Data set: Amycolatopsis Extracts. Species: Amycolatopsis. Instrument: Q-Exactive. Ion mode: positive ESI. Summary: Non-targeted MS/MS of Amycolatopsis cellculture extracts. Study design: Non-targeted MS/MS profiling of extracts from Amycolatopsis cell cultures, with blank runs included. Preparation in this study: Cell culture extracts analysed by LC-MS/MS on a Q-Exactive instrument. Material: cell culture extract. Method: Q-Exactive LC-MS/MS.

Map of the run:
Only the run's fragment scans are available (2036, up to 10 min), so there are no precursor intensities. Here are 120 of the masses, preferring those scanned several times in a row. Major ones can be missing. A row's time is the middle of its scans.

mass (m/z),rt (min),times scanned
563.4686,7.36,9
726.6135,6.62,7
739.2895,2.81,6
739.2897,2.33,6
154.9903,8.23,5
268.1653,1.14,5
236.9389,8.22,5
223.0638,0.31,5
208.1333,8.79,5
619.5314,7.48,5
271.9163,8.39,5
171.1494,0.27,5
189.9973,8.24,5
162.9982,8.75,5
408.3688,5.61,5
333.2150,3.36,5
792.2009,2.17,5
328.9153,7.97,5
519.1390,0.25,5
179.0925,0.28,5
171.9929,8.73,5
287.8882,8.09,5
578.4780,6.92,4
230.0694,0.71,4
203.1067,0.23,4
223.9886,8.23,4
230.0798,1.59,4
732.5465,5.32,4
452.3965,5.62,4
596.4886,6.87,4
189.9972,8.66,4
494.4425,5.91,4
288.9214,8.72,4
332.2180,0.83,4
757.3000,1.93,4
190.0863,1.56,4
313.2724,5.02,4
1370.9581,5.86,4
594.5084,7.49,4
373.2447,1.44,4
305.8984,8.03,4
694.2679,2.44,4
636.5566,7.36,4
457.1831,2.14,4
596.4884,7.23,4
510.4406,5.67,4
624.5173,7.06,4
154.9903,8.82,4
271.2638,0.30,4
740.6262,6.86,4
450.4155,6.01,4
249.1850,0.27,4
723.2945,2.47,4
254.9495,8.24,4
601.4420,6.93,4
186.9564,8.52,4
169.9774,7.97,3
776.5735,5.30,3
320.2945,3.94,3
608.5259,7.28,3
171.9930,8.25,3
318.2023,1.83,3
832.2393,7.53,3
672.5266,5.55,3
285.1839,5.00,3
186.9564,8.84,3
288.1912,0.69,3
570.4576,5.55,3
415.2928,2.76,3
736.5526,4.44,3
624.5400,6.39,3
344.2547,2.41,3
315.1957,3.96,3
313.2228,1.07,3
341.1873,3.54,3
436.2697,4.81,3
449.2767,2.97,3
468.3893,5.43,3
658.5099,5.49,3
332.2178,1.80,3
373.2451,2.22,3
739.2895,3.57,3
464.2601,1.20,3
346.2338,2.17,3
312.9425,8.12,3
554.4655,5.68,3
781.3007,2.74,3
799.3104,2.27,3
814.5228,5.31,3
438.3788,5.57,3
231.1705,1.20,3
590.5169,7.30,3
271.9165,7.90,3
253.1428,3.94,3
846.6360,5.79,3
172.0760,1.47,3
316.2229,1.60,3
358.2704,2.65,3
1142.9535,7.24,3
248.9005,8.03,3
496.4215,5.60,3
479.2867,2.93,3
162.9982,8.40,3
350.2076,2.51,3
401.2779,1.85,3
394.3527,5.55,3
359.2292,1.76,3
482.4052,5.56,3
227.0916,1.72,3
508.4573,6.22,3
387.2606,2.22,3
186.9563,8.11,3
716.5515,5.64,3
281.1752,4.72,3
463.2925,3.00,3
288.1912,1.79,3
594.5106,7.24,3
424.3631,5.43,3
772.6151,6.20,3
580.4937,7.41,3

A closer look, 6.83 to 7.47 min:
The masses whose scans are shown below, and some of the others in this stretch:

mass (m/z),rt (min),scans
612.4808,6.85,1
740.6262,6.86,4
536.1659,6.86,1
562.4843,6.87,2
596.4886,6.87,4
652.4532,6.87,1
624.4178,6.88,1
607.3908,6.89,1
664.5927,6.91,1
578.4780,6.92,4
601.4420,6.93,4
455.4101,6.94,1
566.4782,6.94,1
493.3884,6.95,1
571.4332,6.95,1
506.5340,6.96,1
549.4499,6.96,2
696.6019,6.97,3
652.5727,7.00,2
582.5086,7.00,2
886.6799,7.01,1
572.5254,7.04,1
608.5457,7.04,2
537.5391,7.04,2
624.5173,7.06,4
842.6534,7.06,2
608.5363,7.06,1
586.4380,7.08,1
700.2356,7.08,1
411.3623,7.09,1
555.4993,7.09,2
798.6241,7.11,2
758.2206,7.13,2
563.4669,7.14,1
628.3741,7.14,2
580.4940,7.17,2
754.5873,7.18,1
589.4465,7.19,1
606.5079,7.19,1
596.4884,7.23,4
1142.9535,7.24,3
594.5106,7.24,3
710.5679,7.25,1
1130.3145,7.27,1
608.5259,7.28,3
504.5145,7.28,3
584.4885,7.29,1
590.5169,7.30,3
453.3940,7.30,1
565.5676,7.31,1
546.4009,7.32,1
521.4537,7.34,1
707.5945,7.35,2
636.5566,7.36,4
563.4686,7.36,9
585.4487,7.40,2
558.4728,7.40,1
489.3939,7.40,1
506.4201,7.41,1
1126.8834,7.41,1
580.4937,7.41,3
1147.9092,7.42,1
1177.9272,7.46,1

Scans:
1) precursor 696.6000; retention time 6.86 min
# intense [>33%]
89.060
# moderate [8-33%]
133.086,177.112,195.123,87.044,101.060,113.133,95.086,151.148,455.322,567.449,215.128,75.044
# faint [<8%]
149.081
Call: Tentative composition C38H82NO9+.
Assigned peaks: 75.044 C3H7O2+ | 87.044 C4H7O2+ | 95.086 C7H11+ | 101.060 C5H9O2+ | 113.133 C8H17+ | 149.081 C6H13O4+ | 151.148 C11H19+ | 195.123 C8H19O5+ | 215.128 C11H19O4+ | 455.322 C22H47O9+ | 567.449 C30H63O9+

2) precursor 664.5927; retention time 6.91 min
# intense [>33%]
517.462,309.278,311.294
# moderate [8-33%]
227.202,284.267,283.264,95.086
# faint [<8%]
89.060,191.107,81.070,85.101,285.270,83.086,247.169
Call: Fragments with one fitting formula: 95.086 C7H11+, 89.060 C4H9O2+, 85.101 C6H13+, 83.086 C6H11+, 81.070 C6H9+.

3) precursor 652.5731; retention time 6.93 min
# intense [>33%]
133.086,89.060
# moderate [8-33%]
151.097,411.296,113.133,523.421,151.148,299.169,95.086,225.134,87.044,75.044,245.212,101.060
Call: Fragments with one fitting formula: 151.148 C11H19+, 133.086 C6H13O3+, 113.133 C8H17+, 101.060 C5H9O2+, 95.086 C7H11+, 89.060 C4H9O2+, 87.044 C4H7O2+, 75.044 C3H7O2+. Often a marker: 133.086 (polyethylene glycol unit), 89.060 (polyethylene glycol unit); isomers are possible.

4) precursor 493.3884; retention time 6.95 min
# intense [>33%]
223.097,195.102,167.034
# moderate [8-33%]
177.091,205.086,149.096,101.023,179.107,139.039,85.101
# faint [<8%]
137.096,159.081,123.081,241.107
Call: Tentative composition C30H53O5+.
Assigned peaks: 85.101 C6H13+ | 101.023 C4H5O3+ | 123.081 C8H11O+ | 137.096 C9H13O+ | 139.039 C7H7O3+ | 149.096 C10H13O+ | 159.081 C11H11O+ | 167.034 C8H7O4+ | 177.091 C11H13O2+ | 179.107 C11H15O2+ | 195.102 C11H15O3+ | 205.086 C12H13O3+ | 223.097 C12H15O4+ | 241.107 C12H17O5+

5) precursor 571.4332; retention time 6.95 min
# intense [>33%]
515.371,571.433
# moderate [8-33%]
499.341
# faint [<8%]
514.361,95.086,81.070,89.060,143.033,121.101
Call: C34H60NaO5+; most likely C34H60O5 as [M+Na]+. No structure assigned. Another ion of the same compound would help confirm this.
Assigned peaks: 499.341 C29H48NaO5+ (C5H12 lost) | 515.371 C30H52NaO5+ (C4H8 lost) | 571.433 C34H60NaO5+ (precursor)

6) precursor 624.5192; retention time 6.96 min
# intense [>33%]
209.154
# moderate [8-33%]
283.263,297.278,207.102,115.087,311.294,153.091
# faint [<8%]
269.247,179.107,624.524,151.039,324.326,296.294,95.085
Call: Tentative formulas, best first: C37H70NO6+, score 0.84. The first would be C37H66O6 as [M+NH4]+. If C37H70NO6+: assigned product ions: 324.326 C21H42NO+, 311.294 C20H39O2+, 297.278 C19H37O2+, 296.294 C19H38NO+, 283.263 C18H35O2+, 269.247 C17H33O2+, 209.154 C13H21O2+, 207.102 C12H15O3+, 179.107 C11H15O2+, 153.091 C9H13O2+, 151.039 C8H7O3+, 95.085 C7H11+.

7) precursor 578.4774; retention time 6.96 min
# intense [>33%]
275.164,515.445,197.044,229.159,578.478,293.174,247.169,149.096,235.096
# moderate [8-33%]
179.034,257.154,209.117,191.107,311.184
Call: C35H64NO5+; most likely C35H60O5 as [M+NH4]+. No structure assigned.
Assigned peaks: 149.096 C10H13O+ | 179.034 C9H7O4+ | 191.107 C12H15O2+ | 197.044 C9H9O5+ | 209.117 C12H17O3+ | 229.159 C16H21O+ | 235.096 C13H15O4+ | 247.169 C16H23O2+ | 257.154 C17H21O2+ | 275.164 C17H23O3+ | 293.174 C17H25O4+ | 311.184 C17H27O5+ | 515.445 C34H59O3+ (CH5NO2 lost) | 578.478 C35H64NO5+ (precursor)

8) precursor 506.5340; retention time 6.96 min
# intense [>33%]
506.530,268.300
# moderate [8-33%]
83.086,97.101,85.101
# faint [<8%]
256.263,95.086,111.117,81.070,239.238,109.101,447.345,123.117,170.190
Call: Fragments with one fitting formula: 111.117 C8H15+, 97.101 C7H13+, 95.086 C7H11+, 85.101 C6H13+, 83.086 C6H11+, 81.070 C6H9+.

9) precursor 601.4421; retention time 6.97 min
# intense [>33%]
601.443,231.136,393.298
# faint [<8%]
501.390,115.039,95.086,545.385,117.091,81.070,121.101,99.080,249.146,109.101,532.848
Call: C35H62NaO6+; most likely C35H62O6 as [M+Na]+. No structure assigned. Another ion of the same compound would help confirm this.
Assigned peaks: 95.086 C7H11+ | 115.039 C5H7O3+ | 231.136 C13H20NaO2+ | 393.298 C22H42NaO4+ | 501.390 C30H54NaO4+ | 601.443 C35H62NaO6+ (precursor)

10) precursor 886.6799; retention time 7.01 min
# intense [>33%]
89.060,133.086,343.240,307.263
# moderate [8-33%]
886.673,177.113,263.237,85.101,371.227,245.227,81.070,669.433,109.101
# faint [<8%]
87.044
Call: Fragments with one fitting formula: 109.101 C8H13+, 89.060 C4H9O2+, 87.044 C4H7O2+, 85.101 C6H13+, 81.070 C6H9+. Often a marker: 89.060 (polyethylene glycol unit); isomers are possible.

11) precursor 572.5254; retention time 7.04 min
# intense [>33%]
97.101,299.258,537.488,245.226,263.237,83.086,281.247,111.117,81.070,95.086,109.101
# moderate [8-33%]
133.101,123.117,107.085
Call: C34H70NO5+; most likely C34H66O5 as [M+NH4]+. No structure assigned. A better scan would help confirm this.
Assigned peaks: 81.070 C6H9+ | 83.086 C6H11+ | 95.086 C7H11+ | 97.101 C7H13+ | 107.085 C8H11+ | 109.101 C8H13+ | 111.117 C8H15+ | 123.117 C9H15+ | 133.101 C10H13+ | 245.226 C18H29+ | 263.237 C18H31O+ | 281.247 C18H33O2+ | 299.258 C18H35O3+ | 537.488 C34H65O4+ (H2O + NH3 lost)

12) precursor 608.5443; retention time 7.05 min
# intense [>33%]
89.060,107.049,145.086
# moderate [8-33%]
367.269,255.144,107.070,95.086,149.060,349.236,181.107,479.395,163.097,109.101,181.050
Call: C34H74NO7+; most likely C34H70O7 as [M+NH4]+. No structure assigned.
Assigned peaks: 95.086 C7H11+ | 107.049 C7H7O+ | 107.070 C4H11O3+ | 109.101 C8H13+ | 145.086 C7H13O3+ | 149.060 C9H9O2+ | 163.097 C7H15O4+ | 181.107 C7H17O5+ | 255.144 C10H23O7+ | 367.269 C18H39O7+ | 479.395 C26H55O7+

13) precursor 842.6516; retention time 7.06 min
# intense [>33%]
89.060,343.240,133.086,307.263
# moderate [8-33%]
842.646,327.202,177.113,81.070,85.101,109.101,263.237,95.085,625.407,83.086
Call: Fragments with one fitting formula: 109.101 C8H13+, 95.085 C7H11+, 89.060 C4H9O2+, 85.101 C6H13+, 83.086 C6H11+, 81.070 C6H9+. Often a marker: 89.060 (polyethylene glycol unit); isomers are possible.

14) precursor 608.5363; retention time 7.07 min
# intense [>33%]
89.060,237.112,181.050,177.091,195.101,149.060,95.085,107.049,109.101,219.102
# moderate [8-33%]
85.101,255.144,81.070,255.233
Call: Fragments with one fitting formula: 109.101 C8H13+, 95.085 C7H11+, 89.060 C4H9O2+, 85.101 C6H13+, 81.070 C6H9+. Often a marker: 89.060 (polyethylene glycol unit); isomers are possible.

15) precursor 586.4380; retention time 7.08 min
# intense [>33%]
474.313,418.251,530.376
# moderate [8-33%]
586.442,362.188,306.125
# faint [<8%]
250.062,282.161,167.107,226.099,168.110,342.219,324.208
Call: C36H61NO3P+; most likely C36H60NO3P as [M+H]+. No structure assigned.
Assigned peaks: 306.125 C16H21NO3P+ | 362.188 C20H29NO3P+ | 418.251 C24H37NO3P+ | 474.313 C28H45NO3P+ | 530.376 C32H53NO3P+ (C4H8 lost) | 586.442 C36H61NO3P+ (precursor)
Chance of each structure for C36H60NO3P [M+H]+: CCCCN(CCCC)P(=O)(Oc1ccc(C(C)(C)C)cc1C(C)(C)C)Oc1ccc(C(C)(C)C)cc1C(C)(C)C (in silico) 0.11 | CC(C)(C)c1cc(C(C)(C)C)c(OP(N)(=O)Oc2c(C(C)(C)C)cc(C(C)(C)C)cc2C(C)(C)C)c(C(C)(C)C)c1 (in silico) 0.03 | something else 0.86

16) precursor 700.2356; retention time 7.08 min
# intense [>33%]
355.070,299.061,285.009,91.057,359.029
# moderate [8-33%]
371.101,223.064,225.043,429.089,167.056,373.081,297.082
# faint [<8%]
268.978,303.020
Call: Likely siloxane background ion.

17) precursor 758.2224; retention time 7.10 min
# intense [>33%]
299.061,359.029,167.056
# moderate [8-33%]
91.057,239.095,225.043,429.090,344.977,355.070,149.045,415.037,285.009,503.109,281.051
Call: Likely siloxane background ion.

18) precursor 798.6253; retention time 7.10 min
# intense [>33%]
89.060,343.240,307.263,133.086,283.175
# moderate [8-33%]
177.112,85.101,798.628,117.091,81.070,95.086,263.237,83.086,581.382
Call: Fragments with one fitting formula: 133.086 C6H13O3+, 95.086 C7H11+, 89.060 C4H9O2+, 85.101 C6H13+, 83.086 C6H11+, 81.070 C6H9+. Often a marker: 133.086 (polyethylene glycol unit), 89.060 (polyethylene glycol unit); isomers are possible.

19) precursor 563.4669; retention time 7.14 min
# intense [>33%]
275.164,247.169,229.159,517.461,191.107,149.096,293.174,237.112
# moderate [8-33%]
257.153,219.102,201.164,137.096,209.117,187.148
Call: C35H63O5+; most likely C35H62O5 as [M+H]+. No structure assigned.
Assigned peaks: 137.096 C9H13O+ | 149.096 C10H13O+ | 187.148 C14H19+ | 191.107 C12H15O2+ | 201.164 C15H21+ | 209.117 C12H17O3+ | 219.102 C13H15O3+ | 229.159 C16H21O+ | 237.112 C13H17O4+ | 247.169 C16H23O2+ | 257.153 C17H21O2+ | 275.164 C17H23O3+ | 293.174 C17H25O4+ | 517.461 C34H61O3+ (CH2O2 lost)

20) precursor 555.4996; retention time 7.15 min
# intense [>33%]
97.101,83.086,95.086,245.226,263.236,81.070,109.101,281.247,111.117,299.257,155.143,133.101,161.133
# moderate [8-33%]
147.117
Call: Comes out with scan 11, and the two masses fit one molecule, C34H66O5, as [M+NH4]+ there and [M+H]+ here. So this ion is probably C34H67O5+.
Assigned peaks: 81.070 C6H9+ | 83.086 C6H11+ | 95.086 C7H11+ | 97.101 C7H13+ | 109.101 C8H13+ | 111.117 C8H15+ | 133.101 C10H13+ | 147.117 C11H15+ | 155.143 C10H19O+ | 161.133 C12H17+ | 245.226 C18H29+ | 263.236 C18H31O+ | 281.247 C18H33O2+ | 299.257 C18H35O3+

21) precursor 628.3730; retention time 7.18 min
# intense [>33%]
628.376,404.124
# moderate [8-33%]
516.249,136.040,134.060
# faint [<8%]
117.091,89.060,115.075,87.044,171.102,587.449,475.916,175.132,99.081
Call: Level 2: Bemotrizinol | C38H49N3O5 | [M+H]+ | CCCCC(CC)COc1ccc(-c2nc(-c3ccc(OC)cc3)nc(-c3ccc(OCC(CC)CCCC)cc3O)n2)c(O)c1.
Assigned peaks: 134.060 C8H8NO+ | 136.040 C7H6NO2+ | 404.124 C22H18N3O5+ | 516.249 C30H34N3O5+ | 628.376 C38H50N3O5+ (precursor)

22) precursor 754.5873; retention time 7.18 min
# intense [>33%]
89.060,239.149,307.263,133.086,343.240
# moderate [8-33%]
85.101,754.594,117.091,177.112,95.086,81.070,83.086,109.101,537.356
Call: Fragments with one fitting formula: 133.086 C6H13O3+, 117.091 C6H13O2+, 109.101 C8H13+, 95.086 C7H11+, 89.060 C4H9O2+, 85.101 C6H13+, 83.086 C6H11+, 81.070 C6H9+. Often a marker: 133.086 (polyethylene glycol unit), 89.060 (polyethylene glycol unit); isomers are possible.

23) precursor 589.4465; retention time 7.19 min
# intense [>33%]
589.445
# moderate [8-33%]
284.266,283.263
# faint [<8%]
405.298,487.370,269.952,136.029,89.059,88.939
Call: Tentative composition C34H62NaO6+. Another ion of the same compound would help confirm this.
Assigned peaks: 283.263 C18H35O2+ | 405.298 C23H42NaO4+ | 589.445 C34H62NaO6+ (precursor)

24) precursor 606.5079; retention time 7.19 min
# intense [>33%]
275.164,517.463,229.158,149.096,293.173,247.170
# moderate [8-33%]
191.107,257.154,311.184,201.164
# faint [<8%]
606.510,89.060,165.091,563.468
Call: Fragments with one fitting formula: 149.096 C10H13O+, 89.060 C4H9O2+. Tentative formulas, best first: C37H68NO5+, score 0.46.

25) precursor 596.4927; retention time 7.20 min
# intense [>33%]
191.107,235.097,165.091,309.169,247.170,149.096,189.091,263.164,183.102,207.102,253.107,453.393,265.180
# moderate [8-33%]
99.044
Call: C35H66NO6+; most likely C35H62O6 as [M+NH4]+. No structure assigned.
Assigned peaks: 99.044 C5H7O2+ | 149.096 C10H13O+ | 165.091 C10H13O2+ | 183.102 C10H15O3+ | 189.091 C12H13O2+ | 191.107 C12H15O2+ | 207.102 C12H15O3+ | 235.097 C13H15O4+ | 247.170 C16H23O2+ | 253.107 C13H17O5+ | 263.164 C16H23O3+ | 265.180 C16H25O3+ | 309.169 C17H25O5+ | 453.393 C28H53O4+

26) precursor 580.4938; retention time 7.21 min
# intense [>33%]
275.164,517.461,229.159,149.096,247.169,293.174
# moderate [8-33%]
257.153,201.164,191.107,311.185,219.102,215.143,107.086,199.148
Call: Elutes with scan 19, and together they fit one molecule, C35H62O5, as [M+H]+ there and [M+NH4]+ here. The ion is then C35H66NO5+.
Assigned peaks: 107.086 C8H11+ | 149.096 C10H13O+ | 191.107 C12H15O2+ | 199.148 C15H19+ | 201.164 C15H21+ | 215.143 C15H19O+ | 219.102 C13H15O3+ | 229.159 C16H21O+ | 247.169 C16H23O2+ | 257.153 C17H21O2+ | 275.164 C17H23O3+ | 293.174 C17H25O4+ | 311.185 C17H27O5+ | 517.461 C34H61O3+ (CH5NO2 lost)

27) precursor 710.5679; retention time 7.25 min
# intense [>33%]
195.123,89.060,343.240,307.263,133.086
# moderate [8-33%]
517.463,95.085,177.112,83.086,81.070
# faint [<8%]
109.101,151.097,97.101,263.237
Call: Fragments with one fitting formula: 109.101 C8H13+, 97.101 C7H13+, 95.085 C7H11+, 89.060 C4H9O2+, 83.086 C6H11+, 81.070 C6H9+. Often a marker: 89.060 (polyethylene glycol unit); isomers are possible.

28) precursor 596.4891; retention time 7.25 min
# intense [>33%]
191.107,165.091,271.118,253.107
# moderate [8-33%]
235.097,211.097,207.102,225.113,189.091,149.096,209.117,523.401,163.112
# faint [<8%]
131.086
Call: C35H66NO6+; most likely C35H62O6 as [M+NH4]+. No structure assigned.
Assigned peaks: 131.086 C10H11+ | 149.096 C10H13O+ | 163.112 C11H15O+ | 165.091 C10H13O2+ | 189.091 C12H13O2+ | 191.107 C12H15O2+ | 207.102 C12H15O3+ | 209.117 C12H17O3+ | 211.097 C11H15O4+ | 225.113 C12H17O4+ | 235.097 C13H15O4+ | 253.107 C13H17O5+ | 271.118 C13H19O6+ | 523.401 C31H55O6+ (C4H11N lost)

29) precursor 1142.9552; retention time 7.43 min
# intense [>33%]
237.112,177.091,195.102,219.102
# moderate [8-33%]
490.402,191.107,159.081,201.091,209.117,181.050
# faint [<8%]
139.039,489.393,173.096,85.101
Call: Fragments with one fitting formula: 139.039 C7H7O3+, 85.101 C6H13+.

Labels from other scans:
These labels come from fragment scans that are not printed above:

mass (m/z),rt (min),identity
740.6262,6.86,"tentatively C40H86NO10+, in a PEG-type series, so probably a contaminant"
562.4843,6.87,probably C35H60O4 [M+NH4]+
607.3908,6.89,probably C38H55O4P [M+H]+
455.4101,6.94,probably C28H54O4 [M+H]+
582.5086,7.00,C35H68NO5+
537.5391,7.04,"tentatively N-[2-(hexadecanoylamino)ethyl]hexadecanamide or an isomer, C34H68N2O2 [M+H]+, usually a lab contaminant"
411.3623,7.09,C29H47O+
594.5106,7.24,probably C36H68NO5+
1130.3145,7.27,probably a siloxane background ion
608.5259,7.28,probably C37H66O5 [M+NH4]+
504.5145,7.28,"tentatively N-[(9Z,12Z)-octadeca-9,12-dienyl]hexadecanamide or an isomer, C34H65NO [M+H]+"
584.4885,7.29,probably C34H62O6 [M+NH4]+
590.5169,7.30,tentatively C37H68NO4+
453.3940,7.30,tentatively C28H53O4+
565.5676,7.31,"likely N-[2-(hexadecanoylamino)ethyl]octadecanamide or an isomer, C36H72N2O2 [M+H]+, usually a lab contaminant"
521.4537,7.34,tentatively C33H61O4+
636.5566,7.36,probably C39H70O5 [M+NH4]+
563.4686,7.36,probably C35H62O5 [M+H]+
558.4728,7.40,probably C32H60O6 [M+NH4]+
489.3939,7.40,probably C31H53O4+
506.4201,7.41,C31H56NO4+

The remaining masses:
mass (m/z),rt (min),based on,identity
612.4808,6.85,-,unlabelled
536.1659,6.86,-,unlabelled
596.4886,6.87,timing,probably [M+NH4]+ of the molecule that gives 601.4420 (C35H62O6)
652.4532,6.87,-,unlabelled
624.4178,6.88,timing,probably [M+NH4]+ of the molecule that gives 607.3908 (C38H55O4P)
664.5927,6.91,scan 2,unlabelled
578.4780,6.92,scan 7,probably C35H60O5 [M+NH4]+
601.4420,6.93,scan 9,probably C35H62O6 [M+Na]+
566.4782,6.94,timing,probably [M+NH4]+ of the molecule that gives 571.4332 (C34H60O5)
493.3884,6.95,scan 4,tentatively C30H53O5+
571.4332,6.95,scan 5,probably C34H60O5 [M+Na]+
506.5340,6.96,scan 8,unlabelled
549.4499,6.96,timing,probably [M+H]+ of the molecule that gives 571.4332 (C34H60O5)
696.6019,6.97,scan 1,"tentatively C38H82NO9+, in a PEG-type series, so probably a contaminant"
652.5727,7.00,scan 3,unlabelled
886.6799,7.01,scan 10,unlabelled
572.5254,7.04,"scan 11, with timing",probably [M+NH4]+ of the molecule that gives 555.4993 (C34H66O5)
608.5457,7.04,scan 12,probably C34H70O7 [M+NH4]+
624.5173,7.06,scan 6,unlabelled
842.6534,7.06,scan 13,unlabelled
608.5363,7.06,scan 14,unlabelled
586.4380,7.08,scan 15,probably C36H60NO3P [M+H]+
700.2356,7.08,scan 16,probably a siloxane background ion
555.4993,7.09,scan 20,probably C34H66O5 [M+H]+
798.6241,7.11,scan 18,unlabelled
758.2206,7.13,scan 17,probably a siloxane background ion
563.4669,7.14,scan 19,probably C35H62O5 [M+H]+
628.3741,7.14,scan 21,"putatively Bemotrizinol, C38H49N3O5 [M+H]+, usually a lab contaminant"
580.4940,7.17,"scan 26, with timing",probably [M+NH4]+ of the molecule that gives 563.4669 (C35H62O5)
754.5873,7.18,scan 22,unlabelled
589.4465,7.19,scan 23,tentatively C34H62NaO6+
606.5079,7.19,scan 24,unlabelled
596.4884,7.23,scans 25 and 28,probably C35H62O6 [M+NH4]+
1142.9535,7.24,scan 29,unlabelled
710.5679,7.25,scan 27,unlabelled
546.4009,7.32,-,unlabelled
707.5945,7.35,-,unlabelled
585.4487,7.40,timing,probably [M+Na]+ of the molecule that gives 563.4686 (C35H62O5)
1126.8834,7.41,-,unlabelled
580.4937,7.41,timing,probably [M+NH4]+ of the molecule that gives 563.4686 (C35H62O5)
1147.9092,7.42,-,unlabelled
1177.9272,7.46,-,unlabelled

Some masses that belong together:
- At 6.89 min, 2 masses probably come from one molecule, C38H55O4P: 607.3908 [M+H]+ and 624.4178 [M+NH4]+.
- At 6.93 min, 2 masses probably come from one molecule, C35H62O6: 601.4420 [M+Na]+ and 596.4886 [M+NH4]+.
- At 6.95 min, 3 masses probably come from one molecule, C34H60O5: 571.4332 [M+Na]+, 549.4499 [M+H]+ and 566.4782 [M+NH4]+.
- At 7.09 min, 2 masses probably come from one molecule, C34H66O5: 555.4993 [M+H]+ and 572.5254 [M+NH4]+.
- At 7.14 min, 2 masses probably come from one molecule, C35H62O5: 563.4669 [M+H]+ and 580.4940 [M+NH4]+.
- At 7.36 min, 3 masses probably come from one molecule, C35H62O5: 563.4686 [M+H]+, 585.4487 [M+Na]+ and 580.4937 [M+NH4]+.